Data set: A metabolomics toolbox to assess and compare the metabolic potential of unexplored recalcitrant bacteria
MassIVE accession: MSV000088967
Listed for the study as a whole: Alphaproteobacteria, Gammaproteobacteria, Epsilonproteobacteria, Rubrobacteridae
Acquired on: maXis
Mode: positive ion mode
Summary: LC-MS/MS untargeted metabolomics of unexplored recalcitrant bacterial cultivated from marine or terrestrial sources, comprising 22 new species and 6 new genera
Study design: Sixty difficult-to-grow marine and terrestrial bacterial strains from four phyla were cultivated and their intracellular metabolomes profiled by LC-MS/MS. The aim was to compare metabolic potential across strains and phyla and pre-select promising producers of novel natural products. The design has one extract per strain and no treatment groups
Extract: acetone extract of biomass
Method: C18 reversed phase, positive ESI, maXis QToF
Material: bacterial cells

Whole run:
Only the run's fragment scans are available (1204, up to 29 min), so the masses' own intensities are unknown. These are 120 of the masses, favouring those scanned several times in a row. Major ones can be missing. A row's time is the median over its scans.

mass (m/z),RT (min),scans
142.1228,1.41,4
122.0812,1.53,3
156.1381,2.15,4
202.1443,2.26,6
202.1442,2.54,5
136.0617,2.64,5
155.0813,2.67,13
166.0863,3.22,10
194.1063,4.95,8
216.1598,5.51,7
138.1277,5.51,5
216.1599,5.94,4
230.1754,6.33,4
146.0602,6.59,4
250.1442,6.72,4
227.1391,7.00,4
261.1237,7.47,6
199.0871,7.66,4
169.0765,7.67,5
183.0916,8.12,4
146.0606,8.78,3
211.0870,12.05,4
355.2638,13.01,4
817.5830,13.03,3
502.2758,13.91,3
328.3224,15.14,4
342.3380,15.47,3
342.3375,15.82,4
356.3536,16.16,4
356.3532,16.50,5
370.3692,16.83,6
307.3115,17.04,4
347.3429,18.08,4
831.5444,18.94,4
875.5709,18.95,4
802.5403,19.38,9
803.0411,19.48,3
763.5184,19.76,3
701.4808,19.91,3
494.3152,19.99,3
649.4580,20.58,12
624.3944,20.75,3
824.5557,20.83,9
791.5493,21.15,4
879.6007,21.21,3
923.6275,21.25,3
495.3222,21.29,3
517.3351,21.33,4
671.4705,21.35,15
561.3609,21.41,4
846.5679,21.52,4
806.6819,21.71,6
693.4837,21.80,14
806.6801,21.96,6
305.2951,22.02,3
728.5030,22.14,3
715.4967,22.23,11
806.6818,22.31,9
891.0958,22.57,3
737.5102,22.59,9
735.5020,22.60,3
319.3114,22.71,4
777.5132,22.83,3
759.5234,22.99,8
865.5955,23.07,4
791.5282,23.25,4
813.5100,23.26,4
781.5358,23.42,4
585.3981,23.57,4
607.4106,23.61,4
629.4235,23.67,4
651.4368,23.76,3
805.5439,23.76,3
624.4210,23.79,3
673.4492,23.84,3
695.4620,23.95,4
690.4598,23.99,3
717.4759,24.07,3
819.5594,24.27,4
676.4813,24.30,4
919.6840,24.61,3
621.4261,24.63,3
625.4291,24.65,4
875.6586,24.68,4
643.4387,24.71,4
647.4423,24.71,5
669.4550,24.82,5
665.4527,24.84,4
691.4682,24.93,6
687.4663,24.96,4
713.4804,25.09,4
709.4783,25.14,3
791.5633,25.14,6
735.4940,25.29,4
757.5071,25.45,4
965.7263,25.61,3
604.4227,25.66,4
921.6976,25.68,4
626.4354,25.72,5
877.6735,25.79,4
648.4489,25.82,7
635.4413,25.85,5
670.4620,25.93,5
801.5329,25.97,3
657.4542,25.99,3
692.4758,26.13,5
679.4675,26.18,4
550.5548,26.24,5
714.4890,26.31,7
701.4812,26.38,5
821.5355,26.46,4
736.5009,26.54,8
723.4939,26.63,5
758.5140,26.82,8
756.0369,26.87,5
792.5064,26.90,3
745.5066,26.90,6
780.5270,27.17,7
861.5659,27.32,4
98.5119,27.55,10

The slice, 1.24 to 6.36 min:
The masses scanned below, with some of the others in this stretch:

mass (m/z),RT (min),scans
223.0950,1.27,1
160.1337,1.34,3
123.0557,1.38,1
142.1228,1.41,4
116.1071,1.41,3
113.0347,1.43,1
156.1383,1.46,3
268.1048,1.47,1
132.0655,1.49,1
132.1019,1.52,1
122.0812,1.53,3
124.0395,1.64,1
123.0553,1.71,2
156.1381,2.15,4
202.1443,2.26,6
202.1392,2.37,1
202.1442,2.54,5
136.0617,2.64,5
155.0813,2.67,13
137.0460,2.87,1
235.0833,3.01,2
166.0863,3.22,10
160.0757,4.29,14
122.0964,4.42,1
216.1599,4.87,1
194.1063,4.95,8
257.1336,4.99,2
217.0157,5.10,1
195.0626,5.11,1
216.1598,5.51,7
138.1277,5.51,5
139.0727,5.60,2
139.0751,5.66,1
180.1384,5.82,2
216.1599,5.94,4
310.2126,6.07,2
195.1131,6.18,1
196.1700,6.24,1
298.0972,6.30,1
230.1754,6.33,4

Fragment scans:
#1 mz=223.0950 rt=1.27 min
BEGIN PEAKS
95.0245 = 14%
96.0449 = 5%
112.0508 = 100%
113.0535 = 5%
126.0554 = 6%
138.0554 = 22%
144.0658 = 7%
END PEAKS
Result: Composition C8H11N6O2+; not identified further. (p = 1.00).
Annotated peaks: 112.0508: C4H6N3O+ | 96.0449: C5H6NO+ | 95.0245: C4H3N2O+

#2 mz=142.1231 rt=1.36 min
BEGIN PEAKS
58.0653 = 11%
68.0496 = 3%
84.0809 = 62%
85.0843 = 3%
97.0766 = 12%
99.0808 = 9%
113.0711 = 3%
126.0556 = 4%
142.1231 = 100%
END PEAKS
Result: Composition C8H16NO+; not identified further. (p = 1.00).
Annotated peaks: 142.1231: C8H16NO+ precursor | 99.0808: C6H11O+ | 84.0809: C5H10N+ | 68.0496: C4H6N+ | 58.0653: C3H8N+

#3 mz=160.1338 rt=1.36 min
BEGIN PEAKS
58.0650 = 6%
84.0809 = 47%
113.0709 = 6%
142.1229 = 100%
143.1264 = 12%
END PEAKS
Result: Composition C8H18NO2+; not identified further. (p = 1.00).
Annotated peaks: 142.1229: C8H16NO+ | 84.0809: C5H10N+ | 58.0650: C3H8N+

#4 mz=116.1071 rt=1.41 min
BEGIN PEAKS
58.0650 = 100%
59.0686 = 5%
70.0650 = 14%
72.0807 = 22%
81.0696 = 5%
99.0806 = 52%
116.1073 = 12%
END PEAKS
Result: Composition C6H14NO+; not identified further. (p = 1.00).
Annotated peaks: 116.1073: C6H14NO+ precursor | 99.0806: C6H11O+ | 81.0696: C6H9+ | 72.0807: C4H10N+ | 70.0650: C4H8N+ | 58.0650: C3H8N+

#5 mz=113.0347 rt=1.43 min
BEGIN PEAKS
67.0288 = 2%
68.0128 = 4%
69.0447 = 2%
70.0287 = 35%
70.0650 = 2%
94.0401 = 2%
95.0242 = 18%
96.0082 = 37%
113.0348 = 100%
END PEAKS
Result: Composition C4H5N2O2+; not identified further. (p = 1.00). Likely class: Diazines.
Annotated peaks: 113.0348: C4H5N2O2+ precursor | 96.0082: C4H2NO2+ | 95.0242: C4H3N2O+ | 70.0287: C3H4NO+ | 69.0447: C3H5N2+ | 68.0128: C3H2NO+ | 67.0288: C3H3N2+

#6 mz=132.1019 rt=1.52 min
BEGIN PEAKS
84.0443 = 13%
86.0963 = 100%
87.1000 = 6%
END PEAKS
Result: [M+H]+ of C6H13NO2; a weak lead is Leucine, CC(C)CC(N)C(=O)O or something close to it. (p = 0.62). Likely class: Carboxylic acids and derivatives.
Annotated peaks: 86.0963: C5H12N+ | 84.0443: C4H6NO+

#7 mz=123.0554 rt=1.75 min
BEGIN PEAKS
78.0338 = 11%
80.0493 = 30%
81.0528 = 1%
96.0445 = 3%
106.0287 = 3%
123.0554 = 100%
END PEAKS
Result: C6H6N2O, seen as [M+H]+; assigned to Nicotinamide, NC(=O)c1cccnc1. (p = 0.90). Likely class: Pyridines and derivatives.
Structure candidates for C6H6N2O [M+H]+, most likely first: Nicotinamide, NC(=O)c1cccnc1 (90%) | something else (10%)
Annotated peaks: 123.0554: C6H7N2O+ precursor | 106.0287: C6H4NO+ | 96.0445: C5H6NO+ | 80.0493: C5H6N+ | 78.0338: C5H4N+

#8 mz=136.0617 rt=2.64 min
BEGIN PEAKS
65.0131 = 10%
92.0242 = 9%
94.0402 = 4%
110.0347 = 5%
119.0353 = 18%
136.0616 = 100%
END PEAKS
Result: Composition C5H6N5+; not identified further. (p = 1.00).
Annotated peaks: 136.0616: C5H6N5+ precursor | 119.0353: C5H3N4+ | 94.0402: C4H4N3+ | 92.0242: C4H2N3+ | 65.0131: C3HN2+

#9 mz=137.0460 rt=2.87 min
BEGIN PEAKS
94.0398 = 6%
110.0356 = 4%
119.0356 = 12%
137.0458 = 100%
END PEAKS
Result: Ion C5H5N4O+, likely [M+H]+ of C5H4N4O; structure open. (p = 0.98).
Structure candidates for C5H4N4O [M+H]+, most likely first: Allopurinol, Oc1ncnc2n[nH]cc12 (32%) | 3-hydroxyimidazo[4,5-d]pyridazine, On1cnc2cnncc21 (10%) | Hypoxanthine, Oc1ncnc2nc[nH]c12 (9%) | something else (49%)
Annotated peaks: 137.0458: C5H5N4O+ precursor | 119.0356: C5H3N4+ | 110.0356: C4H4N3O+ | 94.0398: C4H4N3+

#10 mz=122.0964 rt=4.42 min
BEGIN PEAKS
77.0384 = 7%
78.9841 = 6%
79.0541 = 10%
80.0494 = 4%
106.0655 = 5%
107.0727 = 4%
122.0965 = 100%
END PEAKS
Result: Ion C8H12N+, likely [M+H]+ of C8H11N; structure open. (p = 0.95). Likely class: Pyridines and derivatives.
Structure candidates for C8H11N [M+H]+, most likely first: 2,4,6-Trimethylpyridine, Cc1cc(C)nc(C)c1 (35%) | 2,3,6-trimethylpyridine, Cc1ccc(C)c(C)n1 (6%) | something else (59%)
Annotated peaks: 122.0965: C8H12N+ precursor | 107.0727: C7H9N+• | 106.0655: C7H8N+ | 80.0494: C5H6N+ | 79.0541: C6H7+ | 77.0384: C6H5+

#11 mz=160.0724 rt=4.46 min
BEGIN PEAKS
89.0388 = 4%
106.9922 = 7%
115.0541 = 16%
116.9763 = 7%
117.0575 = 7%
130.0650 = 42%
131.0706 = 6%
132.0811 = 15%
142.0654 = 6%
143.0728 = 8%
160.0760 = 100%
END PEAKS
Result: Formula: undetermined. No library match.

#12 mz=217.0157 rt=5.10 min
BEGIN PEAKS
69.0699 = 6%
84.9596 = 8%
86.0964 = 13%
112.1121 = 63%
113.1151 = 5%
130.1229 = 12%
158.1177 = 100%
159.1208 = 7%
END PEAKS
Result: Formula: undetermined. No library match.

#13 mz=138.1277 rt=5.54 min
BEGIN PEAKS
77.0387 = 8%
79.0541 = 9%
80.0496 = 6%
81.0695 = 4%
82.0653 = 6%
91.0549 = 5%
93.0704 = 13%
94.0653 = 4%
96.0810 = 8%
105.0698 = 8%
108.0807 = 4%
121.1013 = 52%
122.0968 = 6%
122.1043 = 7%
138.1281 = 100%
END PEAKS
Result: Composition C9H16N+; not identified further. (p = 1.00).
Annotated peaks: 138.1281: C9H16N+ precursor | 122.0968: C8H12N+ | 121.1013: C9H13+ | 108.0807: C7H10N+ | 96.0810: C6H10N+ | 94.0653: C6H8N+ | 93.0704: C7H9+ | 82.0653: C5H8N+ | 81.0695: C6H9+ | 80.0496: C5H6N+ | 79.0541: C6H7+

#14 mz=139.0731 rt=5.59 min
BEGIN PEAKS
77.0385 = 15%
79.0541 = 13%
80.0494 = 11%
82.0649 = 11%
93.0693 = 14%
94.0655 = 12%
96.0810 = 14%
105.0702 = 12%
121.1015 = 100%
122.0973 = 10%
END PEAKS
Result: Best ion formula, uncertain: C6H12NaO2+.

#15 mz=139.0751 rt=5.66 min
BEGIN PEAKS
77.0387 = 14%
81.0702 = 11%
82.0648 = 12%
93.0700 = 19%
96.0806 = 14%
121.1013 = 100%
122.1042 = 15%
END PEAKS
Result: Ion C8H11O2+, likely [M+H]+ of C8H10O2; structure open.

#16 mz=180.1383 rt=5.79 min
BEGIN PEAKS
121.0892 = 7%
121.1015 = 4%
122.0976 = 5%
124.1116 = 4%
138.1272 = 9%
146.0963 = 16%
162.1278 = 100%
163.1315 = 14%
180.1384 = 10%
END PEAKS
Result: Composition C11H18NO+; not identified further. (p = 1.00).
Annotated peaks: 180.1384: C11H18NO+ precursor | 162.1278: C11H16N+ | 146.0963: C10H12N+ | 138.1272: C9H16N+ | 124.1116: C8H14N+ | 121.1015: C9H13+

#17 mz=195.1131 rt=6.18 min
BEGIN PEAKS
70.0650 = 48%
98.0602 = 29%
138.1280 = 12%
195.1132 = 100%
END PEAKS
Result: Composition C10H15N2O2+; not identified further. (p = 1.00).
Annotated peaks: 195.1132: C10H15N2O2+ precursor | 98.0602: C5H8NO+ | 70.0650: C4H8N+

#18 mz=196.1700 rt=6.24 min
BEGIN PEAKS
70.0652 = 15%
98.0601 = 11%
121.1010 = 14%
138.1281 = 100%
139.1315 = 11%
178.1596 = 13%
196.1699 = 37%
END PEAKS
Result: Composition C12H22NO+; not identified further. (p = 1.00).
Annotated peaks: 196.1699: C12H22NO+ precursor | 178.1596: C12H20N+ | 138.1281: C9H16N+ | 121.1010: C9H13+ | 98.0601: C5H8NO+ | 70.0652: C4H8N+

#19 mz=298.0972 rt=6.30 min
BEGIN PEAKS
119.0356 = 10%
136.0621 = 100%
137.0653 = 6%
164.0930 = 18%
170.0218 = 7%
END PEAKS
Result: C11H15N5O3S, seen as [M+H]+; assigned to 5'-methylthioadenosine, CSCC1OC(n2cnc3c(N)ncnc32)C(O)C1O. (p = 0.92). Likely class: 5'-deoxyribonucleosides.
Structure candidates for C11H15N5O3S [M+H]+, most likely first: 5'-methylthioadenosine, CSCC1OC(n2cnc3c(N)ncnc32)C(O)C1O (92%) | something else (8%)
Annotated peaks: 164.0930: C7H10N5+ | 136.0621: C5H6N5+ protonated adenine | 119.0356: C5H3N4+

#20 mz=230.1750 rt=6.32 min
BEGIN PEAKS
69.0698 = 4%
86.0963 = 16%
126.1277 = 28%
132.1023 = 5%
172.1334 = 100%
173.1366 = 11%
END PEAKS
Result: Ion C12H24NO3+, likely [M+H]+ of C12H23NO3; structure open. (p = 0.95). Likely class: Carboxylic acids and derivatives.
Structure candidates for C12H23NO3 [M+H]+, most likely first: 4-methyl-2-[(2-methyl-4-oxopentan-2-yl)amino]pentanoic acid, CC(=O)CC(C)(C)NC(CC(C)C)C(=O)O (8%) | CCC(C)C(NC(C)(C)CC(C)=O)C(=O)O (in silico) (5%) | something else (87%)
Annotated peaks: 172.1334: C9H18NO2+ | 132.1023: C6H14NO2+ | 126.1277: C8H16N+ | 86.0963: C5H12N+ | 69.0698: C5H9+

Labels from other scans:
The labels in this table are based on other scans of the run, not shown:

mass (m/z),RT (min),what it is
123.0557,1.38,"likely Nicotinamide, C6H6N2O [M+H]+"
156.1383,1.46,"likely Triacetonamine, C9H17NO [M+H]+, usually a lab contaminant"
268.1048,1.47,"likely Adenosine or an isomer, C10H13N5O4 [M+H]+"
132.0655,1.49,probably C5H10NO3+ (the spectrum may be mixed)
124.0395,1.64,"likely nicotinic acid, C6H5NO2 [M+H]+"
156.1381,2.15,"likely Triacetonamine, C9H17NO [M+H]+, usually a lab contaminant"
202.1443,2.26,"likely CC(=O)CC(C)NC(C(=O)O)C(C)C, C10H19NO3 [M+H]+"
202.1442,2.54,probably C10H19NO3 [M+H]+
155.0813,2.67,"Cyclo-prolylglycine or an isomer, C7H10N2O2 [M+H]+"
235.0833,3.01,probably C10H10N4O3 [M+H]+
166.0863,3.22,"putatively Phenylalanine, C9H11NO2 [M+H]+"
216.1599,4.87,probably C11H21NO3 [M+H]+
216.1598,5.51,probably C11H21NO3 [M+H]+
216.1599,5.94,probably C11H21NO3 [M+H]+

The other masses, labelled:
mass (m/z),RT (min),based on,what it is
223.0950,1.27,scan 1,C8H11N6O2+
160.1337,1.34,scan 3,C8H18NO2+
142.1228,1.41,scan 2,C8H16NO+
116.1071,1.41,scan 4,C6H14NO+
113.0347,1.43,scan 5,C4H5N2O2+
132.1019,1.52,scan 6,"tentatively Leucine or an isomer, C6H13NO2 [M+H]+"
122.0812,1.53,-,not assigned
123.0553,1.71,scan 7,"Nicotinamide, C6H6N2O [M+H]+"
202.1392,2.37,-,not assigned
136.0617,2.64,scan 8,C5H6N5+
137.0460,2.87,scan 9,probably C5H4N4O [M+H]+
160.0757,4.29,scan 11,not assigned
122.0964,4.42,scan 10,probably C8H11N [M+H]+
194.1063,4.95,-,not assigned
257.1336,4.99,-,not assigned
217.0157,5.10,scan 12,not assigned
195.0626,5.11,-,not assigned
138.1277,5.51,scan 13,C9H16N+
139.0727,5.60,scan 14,tentatively C6H12NaO2+
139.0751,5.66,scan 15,probably C8H10O2 [M+H]+
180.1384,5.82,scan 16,C11H18NO+
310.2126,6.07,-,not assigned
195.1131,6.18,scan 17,C10H15N2O2+
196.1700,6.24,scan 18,C12H22NO+
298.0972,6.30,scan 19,"5'-methylthioadenosine, C11H15N5O3S [M+H]+"
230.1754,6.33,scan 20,probably C12H23NO3 [M+H]+